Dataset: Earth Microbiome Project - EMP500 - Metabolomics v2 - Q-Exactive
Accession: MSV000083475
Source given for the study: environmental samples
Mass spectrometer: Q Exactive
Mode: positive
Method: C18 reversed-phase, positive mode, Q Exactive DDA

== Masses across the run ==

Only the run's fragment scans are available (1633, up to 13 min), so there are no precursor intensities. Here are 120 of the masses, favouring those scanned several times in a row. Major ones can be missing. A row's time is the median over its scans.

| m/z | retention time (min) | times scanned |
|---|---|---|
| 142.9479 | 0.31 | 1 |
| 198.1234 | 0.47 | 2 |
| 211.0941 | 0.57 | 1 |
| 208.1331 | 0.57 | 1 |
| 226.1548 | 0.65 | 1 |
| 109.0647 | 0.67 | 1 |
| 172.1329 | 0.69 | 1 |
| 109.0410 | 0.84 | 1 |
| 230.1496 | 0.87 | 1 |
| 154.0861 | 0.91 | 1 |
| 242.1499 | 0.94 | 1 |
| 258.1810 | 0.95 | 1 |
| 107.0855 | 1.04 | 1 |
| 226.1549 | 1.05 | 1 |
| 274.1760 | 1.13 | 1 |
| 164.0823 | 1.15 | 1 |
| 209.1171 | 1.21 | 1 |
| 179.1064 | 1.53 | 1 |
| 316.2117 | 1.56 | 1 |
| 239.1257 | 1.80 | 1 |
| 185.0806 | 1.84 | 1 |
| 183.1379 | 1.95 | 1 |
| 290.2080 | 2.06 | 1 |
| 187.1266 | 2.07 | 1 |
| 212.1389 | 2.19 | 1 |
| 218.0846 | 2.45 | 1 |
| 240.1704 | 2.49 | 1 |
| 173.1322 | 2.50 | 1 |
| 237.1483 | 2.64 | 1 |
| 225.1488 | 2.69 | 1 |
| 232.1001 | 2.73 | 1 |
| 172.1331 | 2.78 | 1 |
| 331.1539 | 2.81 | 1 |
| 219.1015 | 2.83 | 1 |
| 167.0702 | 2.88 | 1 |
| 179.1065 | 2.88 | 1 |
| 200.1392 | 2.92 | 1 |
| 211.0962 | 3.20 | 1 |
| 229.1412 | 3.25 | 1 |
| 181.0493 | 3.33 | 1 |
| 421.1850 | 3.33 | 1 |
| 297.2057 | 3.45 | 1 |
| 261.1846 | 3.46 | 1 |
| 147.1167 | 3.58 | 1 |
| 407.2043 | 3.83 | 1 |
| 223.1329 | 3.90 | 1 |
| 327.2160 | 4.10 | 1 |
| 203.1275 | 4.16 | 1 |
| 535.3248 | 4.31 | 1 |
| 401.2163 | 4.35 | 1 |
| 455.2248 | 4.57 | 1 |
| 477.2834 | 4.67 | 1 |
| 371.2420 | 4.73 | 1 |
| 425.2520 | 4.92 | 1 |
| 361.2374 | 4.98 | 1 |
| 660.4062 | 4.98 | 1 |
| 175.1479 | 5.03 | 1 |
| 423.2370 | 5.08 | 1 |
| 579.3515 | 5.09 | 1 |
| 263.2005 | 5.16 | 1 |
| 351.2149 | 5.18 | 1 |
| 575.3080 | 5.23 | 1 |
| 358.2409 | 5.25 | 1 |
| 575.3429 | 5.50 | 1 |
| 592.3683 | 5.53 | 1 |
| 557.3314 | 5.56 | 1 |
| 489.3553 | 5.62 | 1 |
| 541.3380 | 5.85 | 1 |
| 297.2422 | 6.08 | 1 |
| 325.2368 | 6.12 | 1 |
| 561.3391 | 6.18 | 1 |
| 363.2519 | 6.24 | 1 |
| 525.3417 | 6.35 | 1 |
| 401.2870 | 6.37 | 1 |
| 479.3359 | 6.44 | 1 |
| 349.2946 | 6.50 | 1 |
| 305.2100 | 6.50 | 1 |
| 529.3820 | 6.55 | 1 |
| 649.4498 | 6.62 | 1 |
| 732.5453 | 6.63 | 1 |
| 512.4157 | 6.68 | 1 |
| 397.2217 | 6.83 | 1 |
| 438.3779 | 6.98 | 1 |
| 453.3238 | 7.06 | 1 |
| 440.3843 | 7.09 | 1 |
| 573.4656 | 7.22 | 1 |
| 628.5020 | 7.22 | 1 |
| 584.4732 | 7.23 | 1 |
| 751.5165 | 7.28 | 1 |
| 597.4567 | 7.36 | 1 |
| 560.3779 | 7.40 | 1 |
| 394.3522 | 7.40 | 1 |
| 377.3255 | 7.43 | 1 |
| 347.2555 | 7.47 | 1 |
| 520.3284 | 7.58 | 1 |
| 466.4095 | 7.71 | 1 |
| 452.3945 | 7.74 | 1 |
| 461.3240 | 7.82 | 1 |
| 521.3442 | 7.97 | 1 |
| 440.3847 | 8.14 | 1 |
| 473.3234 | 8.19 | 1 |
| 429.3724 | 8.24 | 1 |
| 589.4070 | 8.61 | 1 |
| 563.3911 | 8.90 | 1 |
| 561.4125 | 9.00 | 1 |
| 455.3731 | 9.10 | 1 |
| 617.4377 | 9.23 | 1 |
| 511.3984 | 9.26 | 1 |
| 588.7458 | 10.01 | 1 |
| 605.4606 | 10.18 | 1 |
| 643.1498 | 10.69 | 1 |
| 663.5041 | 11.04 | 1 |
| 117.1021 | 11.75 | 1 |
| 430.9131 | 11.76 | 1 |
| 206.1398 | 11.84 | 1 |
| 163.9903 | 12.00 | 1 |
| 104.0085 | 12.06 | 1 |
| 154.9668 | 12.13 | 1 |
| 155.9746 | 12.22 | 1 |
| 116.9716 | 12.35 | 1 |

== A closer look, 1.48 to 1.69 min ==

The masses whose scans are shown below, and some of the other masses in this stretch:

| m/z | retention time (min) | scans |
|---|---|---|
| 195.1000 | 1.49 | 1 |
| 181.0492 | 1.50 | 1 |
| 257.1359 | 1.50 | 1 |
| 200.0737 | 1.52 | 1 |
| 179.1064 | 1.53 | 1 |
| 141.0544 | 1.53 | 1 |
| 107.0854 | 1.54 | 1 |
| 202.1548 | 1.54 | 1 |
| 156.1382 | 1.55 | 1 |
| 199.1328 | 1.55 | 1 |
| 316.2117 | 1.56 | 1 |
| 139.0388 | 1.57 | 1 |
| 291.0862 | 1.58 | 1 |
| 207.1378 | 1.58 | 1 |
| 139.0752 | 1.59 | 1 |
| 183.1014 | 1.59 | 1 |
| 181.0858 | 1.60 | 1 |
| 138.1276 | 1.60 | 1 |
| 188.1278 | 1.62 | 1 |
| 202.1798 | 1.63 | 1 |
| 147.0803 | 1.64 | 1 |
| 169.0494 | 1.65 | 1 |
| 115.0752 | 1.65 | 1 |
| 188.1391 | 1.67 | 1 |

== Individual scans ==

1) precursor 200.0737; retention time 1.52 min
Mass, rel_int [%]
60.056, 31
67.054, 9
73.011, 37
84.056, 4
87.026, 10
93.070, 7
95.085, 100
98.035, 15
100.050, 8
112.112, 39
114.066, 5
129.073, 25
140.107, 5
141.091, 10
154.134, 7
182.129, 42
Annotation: Best ion formula, uncertain: C9H14NO2S+. (p = 0.51).
Annotated peaks:
141.091: C8H13O2+
140.107: C8H14NO+
129.073: C7H13S+
112.112: C7H14N+
95.085: C7H11+
93.070: C7H9+
87.026: C4H7S+
73.011: C3H5S+
67.054: C5H7+

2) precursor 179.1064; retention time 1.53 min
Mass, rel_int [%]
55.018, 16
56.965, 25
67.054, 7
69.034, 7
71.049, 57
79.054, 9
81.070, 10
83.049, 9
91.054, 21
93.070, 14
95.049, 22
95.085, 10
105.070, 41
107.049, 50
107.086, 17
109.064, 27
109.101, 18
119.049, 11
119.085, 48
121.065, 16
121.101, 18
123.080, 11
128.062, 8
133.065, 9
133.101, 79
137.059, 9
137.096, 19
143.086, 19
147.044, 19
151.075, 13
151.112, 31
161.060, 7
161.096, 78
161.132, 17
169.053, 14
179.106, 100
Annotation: Ion C11H15O2+, likely [M+H]+ of C11H14O2; structure open. (p = 0.74).
Chance of each structure:
Loliolide, CC1(C)CC(O)CC2(C)OC(=O)C=C12 as [M+H-H2O]+: 0.19
4a,7-dimethyl-6,8a-dihydro-5H-chromen-2-one, CC1=CC2OC(=O)C=CC2(C)CC1 as [M+H]+: 0.04
something else: 0.77
Annotated peaks:
179.106: C11H15O2+ precursor
161.096: C11H13O+
151.112: C10H15O+
151.075: C9H11O2+
143.086: C11H11+
137.096: C9H13O+
137.059: C8H9O2+
133.101: C10H13+
133.065: C9H9O+
128.062: C10H8+•
123.080: C8H11O+
121.101: C9H13+
121.065: C8H9O+
119.085: C9H11+
119.049: C8H7O+
109.101: C8H13+
109.064: C7H9O+
107.086: C8H11+
107.049: C7H7O+
105.070: C8H9+
95.085: C7H11+
95.049: C6H7O+
93.070: C7H9+
91.054: C7H7+
83.049: C5H7O+
81.070: C6H9+
79.054: C6H7+
71.049: C4H7O+
69.034: C4H5O+
67.054: C5H7+
55.018: C3H3O+

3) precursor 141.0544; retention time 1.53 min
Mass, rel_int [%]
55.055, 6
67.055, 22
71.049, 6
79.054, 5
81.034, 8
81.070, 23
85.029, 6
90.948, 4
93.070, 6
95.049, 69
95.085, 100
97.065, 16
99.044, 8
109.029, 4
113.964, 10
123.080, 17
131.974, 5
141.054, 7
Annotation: Ion formula C7H9O3+; adduct and structure open. (p = 1.00).
Annotated peaks:
141.054: C7H9O3+ precursor
109.029: C6H5O2+
99.044: C5H7O2+
97.065: C6H9O+
95.049: C6H7O+
85.029: C4H5O2+
81.034: C5H5O+
79.054: C6H7+
71.049: C4H7O+
67.055: C5H7+
55.055: C4H7+

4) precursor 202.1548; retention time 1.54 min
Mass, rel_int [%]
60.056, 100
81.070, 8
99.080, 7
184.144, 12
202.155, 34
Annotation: Ion C9H20N3O2+, likely [M+H]+ of C9H19N3O2; structure open. (p = 0.86).
Annotated peaks:
202.155: C9H20N3O2+ precursor
184.144: C9H18N3O+
99.080: C6H11O+
81.070: C6H9+

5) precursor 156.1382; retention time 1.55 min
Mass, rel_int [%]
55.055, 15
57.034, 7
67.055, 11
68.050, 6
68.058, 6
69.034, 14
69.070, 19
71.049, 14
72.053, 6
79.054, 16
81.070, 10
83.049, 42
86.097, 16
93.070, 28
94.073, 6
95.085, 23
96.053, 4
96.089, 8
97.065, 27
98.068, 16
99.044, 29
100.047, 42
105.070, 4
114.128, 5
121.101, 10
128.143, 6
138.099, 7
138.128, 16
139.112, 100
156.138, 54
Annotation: Ion formula C9H18NO+; adduct and structure open. (p = 0.99).
Annotated peaks:
156.138: C9H18NO+ precursor
139.112: C9H15O+
138.128: C9H16N+
128.143: C8H18N+
121.101: C9H13+
114.128: C7H16N+
97.065: C6H9O+
95.085: C7H11+
93.070: C7H9+
86.097: C5H12N+
83.049: C5H7O+
81.070: C6H9+
79.054: C6H7+
71.049: C4H7O+
69.070: C5H9+
69.034: C4H5O+
68.050: C4H6N+
67.055: C5H7+
57.034: C3H5O+
55.055: C4H7+

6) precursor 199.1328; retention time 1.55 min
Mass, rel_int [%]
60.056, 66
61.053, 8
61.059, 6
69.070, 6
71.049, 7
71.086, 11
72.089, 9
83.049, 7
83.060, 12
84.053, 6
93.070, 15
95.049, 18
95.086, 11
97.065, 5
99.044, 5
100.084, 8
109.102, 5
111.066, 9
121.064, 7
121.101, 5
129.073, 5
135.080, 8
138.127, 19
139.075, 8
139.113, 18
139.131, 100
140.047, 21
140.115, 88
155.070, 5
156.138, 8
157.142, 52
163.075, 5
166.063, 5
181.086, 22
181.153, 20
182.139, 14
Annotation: Ion formula C11H19O3+; adduct and structure open. This scan alone may not settle the call. Much of the strong signal is not assigned to this ion.

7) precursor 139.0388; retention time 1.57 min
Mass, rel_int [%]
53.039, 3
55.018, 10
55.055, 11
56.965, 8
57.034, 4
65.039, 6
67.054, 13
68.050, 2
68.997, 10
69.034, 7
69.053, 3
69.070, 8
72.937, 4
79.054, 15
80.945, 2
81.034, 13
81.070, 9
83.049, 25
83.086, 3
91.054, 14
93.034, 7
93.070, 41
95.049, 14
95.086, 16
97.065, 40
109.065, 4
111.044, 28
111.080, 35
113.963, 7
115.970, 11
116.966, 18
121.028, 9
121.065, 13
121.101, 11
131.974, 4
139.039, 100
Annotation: Ion formula C7H7O3+; adduct and structure open.

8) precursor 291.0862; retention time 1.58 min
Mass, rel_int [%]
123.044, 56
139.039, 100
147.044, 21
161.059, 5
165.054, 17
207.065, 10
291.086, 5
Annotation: C15H14O6, seen as [M+H]+. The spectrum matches epicatechin, Oc1cc(O)c2c(c1)OC(c1ccc(O)c(O)c1)C(O)C2 (MSI level 2). The isomer 3`,4,4`,5,7-Pentahydroxyflavan (Oc1cc(O)c2c(c1)OC(c1ccc(O)c(O)c1)CC2O) fits about as well.
Annotated peaks:
291.086: C15H15O6+ precursor
207.065: C11H11O4+
165.054: C9H9O3+
161.059: C10H9O2+
147.044: C9H7O2+
139.039: C7H7O3+
123.044: C7H7O2+

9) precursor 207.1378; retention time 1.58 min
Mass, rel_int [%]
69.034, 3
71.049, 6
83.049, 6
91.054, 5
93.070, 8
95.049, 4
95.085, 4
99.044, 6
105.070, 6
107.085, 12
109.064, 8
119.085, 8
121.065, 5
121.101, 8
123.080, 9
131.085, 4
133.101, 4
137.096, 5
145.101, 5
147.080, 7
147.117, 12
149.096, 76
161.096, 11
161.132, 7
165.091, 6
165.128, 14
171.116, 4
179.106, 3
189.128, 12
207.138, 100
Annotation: Ion C13H19O2+, likely [M+H]+ of C13H18O2; structure open. (p = 0.78).
Chance of each structure for C13H18O2 [M+H]+:
4-Oxo-b-ionone, CC(=O)C=CC1=C(C)C(=O)CCC1(C)C: 0.07
CC1=CCC2(O1)C(C)=CC(=O)CC2(C)C: 0.06
3,5,5-trimethyl-4-[(E)-3-oxobut-1-enyl]cyclohex-3-en-1-one, CC(=O)C=CC1=C(C)CC(=O)CC1(C)C: 0.05
something else: 0.82
Annotated peaks:
207.138: C13H19O2+ precursor
189.128: C13H17O+
179.106: C11H15O2+
171.116: C13H15+
165.128: C11H17O+
165.091: C10H13O2+
161.132: C12H17+
161.096: C11H13O+
149.096: C10H13O+
147.117: C11H15+
147.080: C10H11O+
145.101: C11H13+
137.096: C9H13O+
133.101: C10H13+
131.085: C10H11+
123.080: C8H11O+
121.101: C9H13+
121.065: C8H9O+
119.085: C9H11+
109.064: C7H9O+
107.085: C8H11+
105.070: C8H9+
99.044: C5H7O2+
95.085: C7H11+
95.049: C6H7O+
93.070: C7H9+
91.054: C7H7+
83.049: C5H7O+
71.049: C4H7O+
69.034: C4H5O+

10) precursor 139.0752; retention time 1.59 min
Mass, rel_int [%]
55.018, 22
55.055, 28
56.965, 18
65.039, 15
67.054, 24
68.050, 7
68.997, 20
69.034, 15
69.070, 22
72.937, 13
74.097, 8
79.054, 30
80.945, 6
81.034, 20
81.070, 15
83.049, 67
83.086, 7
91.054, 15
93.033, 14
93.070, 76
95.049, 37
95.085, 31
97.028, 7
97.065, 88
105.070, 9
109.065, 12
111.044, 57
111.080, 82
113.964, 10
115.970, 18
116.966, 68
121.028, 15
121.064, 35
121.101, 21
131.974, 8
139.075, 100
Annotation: Ion formula C8H11O2+; adduct and structure open. This scan alone may not settle the call. (p = 0.98).
Annotated peaks:
139.075: C8H11O2+ precursor
121.064: C8H9O+
111.080: C7H11O+
111.044: C6H7O2+
109.065: C7H9O+
97.065: C6H9O+
97.028: C5H5O2+
95.085: C7H11+
95.049: C6H7O+
93.070: C7H9+
93.033: C6H5O+
91.054: C7H7+
83.086: C6H11+
83.049: C5H7O+
81.070: C6H9+
81.034: C5H5O+
79.054: C6H7+
69.070: C5H9+
69.034: C4H5O+
68.997: C3HO2+
67.054: C5H7+
65.039: C5H5+
55.055: C4H7+
55.018: C3H3O+

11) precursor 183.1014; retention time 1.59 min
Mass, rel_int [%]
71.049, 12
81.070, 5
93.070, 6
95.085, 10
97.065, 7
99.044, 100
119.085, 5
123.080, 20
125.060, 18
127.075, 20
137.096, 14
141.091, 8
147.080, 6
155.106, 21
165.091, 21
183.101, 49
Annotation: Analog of 4-Hydroxy-6-methyl-2-pyrone (Cc1cc(O)cc(=O)o1); mass difference +56.0626, +C4H8. Ion C10H15O3+, neutral C10H14O3. Treat the relationship as a lead only.
Annotated peaks:
183.101: C10H15O3+ precursor
165.091: C10H13O2+
155.106: C9H15O2+
141.091: C8H13O2+
137.096: C9H13O+
125.060: C7H9O2+
123.080: C8H11O+
99.044: C5H7O2+
71.049: C4H7O+

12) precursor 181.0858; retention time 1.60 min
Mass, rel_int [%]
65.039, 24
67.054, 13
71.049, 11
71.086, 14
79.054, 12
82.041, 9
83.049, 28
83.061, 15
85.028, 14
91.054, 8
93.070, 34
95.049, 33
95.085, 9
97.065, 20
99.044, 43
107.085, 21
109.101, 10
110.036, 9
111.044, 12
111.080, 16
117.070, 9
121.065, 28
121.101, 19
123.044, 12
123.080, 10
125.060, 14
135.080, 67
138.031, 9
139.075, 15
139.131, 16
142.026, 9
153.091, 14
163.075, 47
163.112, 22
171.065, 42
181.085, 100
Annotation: Ion formula C10H13O3+; adduct and structure open. (p = 1.00).
Annotated peaks:
181.085: C10H13O3+ precursor
163.075: C10H11O2+
153.091: C9H13O2+
139.075: C8H11O2+
138.031: C7H6O3+•
135.080: C9H11O+
125.060: C7H9O2+
123.080: C8H11O+
123.044: C7H7O2+
121.065: C8H9O+
117.070: C9H9+
111.080: C7H11O+
111.044: C6H7O2+
110.036: C6H6O2+•
109.101: C8H13+
107.085: C8H11+
99.044: C5H7O2+
97.065: C6H9O+
95.085: C7H11+
95.049: C6H7O+
93.070: C7H9+
91.054: C7H7+
85.028: C4H5O2+
83.049: C5H7O+
79.054: C6H7+
71.049: C4H7O+
67.054: C5H7+
65.039: C5H5+

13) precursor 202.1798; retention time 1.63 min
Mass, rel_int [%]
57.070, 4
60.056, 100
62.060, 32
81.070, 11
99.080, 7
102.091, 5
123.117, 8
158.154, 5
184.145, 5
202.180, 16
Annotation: Best ion formula, uncertain: C11H24NO2+. (p = 0.77).
Annotated peaks:
202.180: C11H24NO2+ precursor
158.154: C9H20NO+
123.117: C9H15+
102.091: C5H12NO+
99.080: C6H11O+
81.070: C6H9+
57.070: C4H9+

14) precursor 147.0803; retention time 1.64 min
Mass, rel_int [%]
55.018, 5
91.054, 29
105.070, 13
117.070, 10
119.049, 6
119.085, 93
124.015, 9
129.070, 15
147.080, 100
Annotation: Ion formula C10H11O+; adduct and structure open. (p = 1.00).
Annotated peaks:
147.080: C10H11O+ precursor
129.070: C10H9+
119.085: C9H11+
119.049: C8H7O+
117.070: C9H9+
105.070: C8H9+
91.054: C7H7+
55.018: C3H3O+

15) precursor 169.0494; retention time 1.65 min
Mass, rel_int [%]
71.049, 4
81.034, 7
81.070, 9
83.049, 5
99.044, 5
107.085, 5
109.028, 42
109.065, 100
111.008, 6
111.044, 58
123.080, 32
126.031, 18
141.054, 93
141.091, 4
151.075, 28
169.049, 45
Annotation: Ion formula C8H9O4+; adduct and structure open. (p = 1.00).
Annotated peaks:
169.049: C8H9O4+ precursor
141.054: C7H9O3+
126.031: C6H6O3+•
111.044: C6H7O2+
111.008: C5H3O3+
109.028: C6H5O2+
99.044: C5H7O2+
83.049: C5H7O+
81.070: C6H9+
81.034: C5H5O+
71.049: C4H7O+

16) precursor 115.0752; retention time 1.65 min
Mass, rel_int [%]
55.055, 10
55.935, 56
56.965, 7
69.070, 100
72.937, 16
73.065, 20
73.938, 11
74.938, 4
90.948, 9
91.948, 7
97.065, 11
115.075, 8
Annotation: Ion C6H11O2+, likely [M+H]+ of C6H10O2; structure open. (p = 0.97).
Chance of each structure for C6H10O2 [M+H]+:
Caprolactone, O=C1CCCCCO1: 0.26
something else: 0.74
Annotated peaks:
115.075: C6H11O2+ precursor
97.065: C6H9O+
73.065: C4H9O+
69.070: C5H9+
55.055: C4H7+

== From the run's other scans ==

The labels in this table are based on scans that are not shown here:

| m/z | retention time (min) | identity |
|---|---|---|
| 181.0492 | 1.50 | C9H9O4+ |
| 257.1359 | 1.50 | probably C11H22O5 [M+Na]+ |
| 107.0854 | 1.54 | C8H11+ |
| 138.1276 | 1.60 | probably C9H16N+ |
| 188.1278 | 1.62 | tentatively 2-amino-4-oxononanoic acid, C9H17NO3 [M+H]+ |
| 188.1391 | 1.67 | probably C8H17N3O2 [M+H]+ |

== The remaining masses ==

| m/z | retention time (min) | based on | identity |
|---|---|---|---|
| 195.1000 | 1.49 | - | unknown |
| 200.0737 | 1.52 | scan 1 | tentatively C9H14NO2S+ |
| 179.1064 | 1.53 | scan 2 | probably C11H14O2 [M+H]+ |
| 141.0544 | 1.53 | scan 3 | C7H9O3+ |
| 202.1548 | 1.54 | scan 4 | probably C9H19N3O2 [M+H]+ |
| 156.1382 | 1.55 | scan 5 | C9H18NO+ |
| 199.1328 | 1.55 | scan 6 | probably C11H19O3+ (the spectrum may be mixed) |
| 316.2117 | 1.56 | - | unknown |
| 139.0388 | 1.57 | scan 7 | probably C7H7O3+ |
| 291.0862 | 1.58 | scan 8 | putatively epicatechin or an isomer, C15H14O6 [M+H]+ |
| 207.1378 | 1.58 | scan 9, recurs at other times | probably C13H18O2 [M+H]+ (perhaps background, or a peak's tail) |
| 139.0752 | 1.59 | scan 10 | probably C8H11O2+ |
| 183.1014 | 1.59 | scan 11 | C10H15O3+ |
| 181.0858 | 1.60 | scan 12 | C10H13O3+ |
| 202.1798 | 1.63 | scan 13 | tentatively C11H24NO2+ |
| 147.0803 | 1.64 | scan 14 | C10H11O+ |
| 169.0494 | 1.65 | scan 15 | C8H9O4+ |
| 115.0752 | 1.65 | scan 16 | probably C6H10O2 [M+H]+ |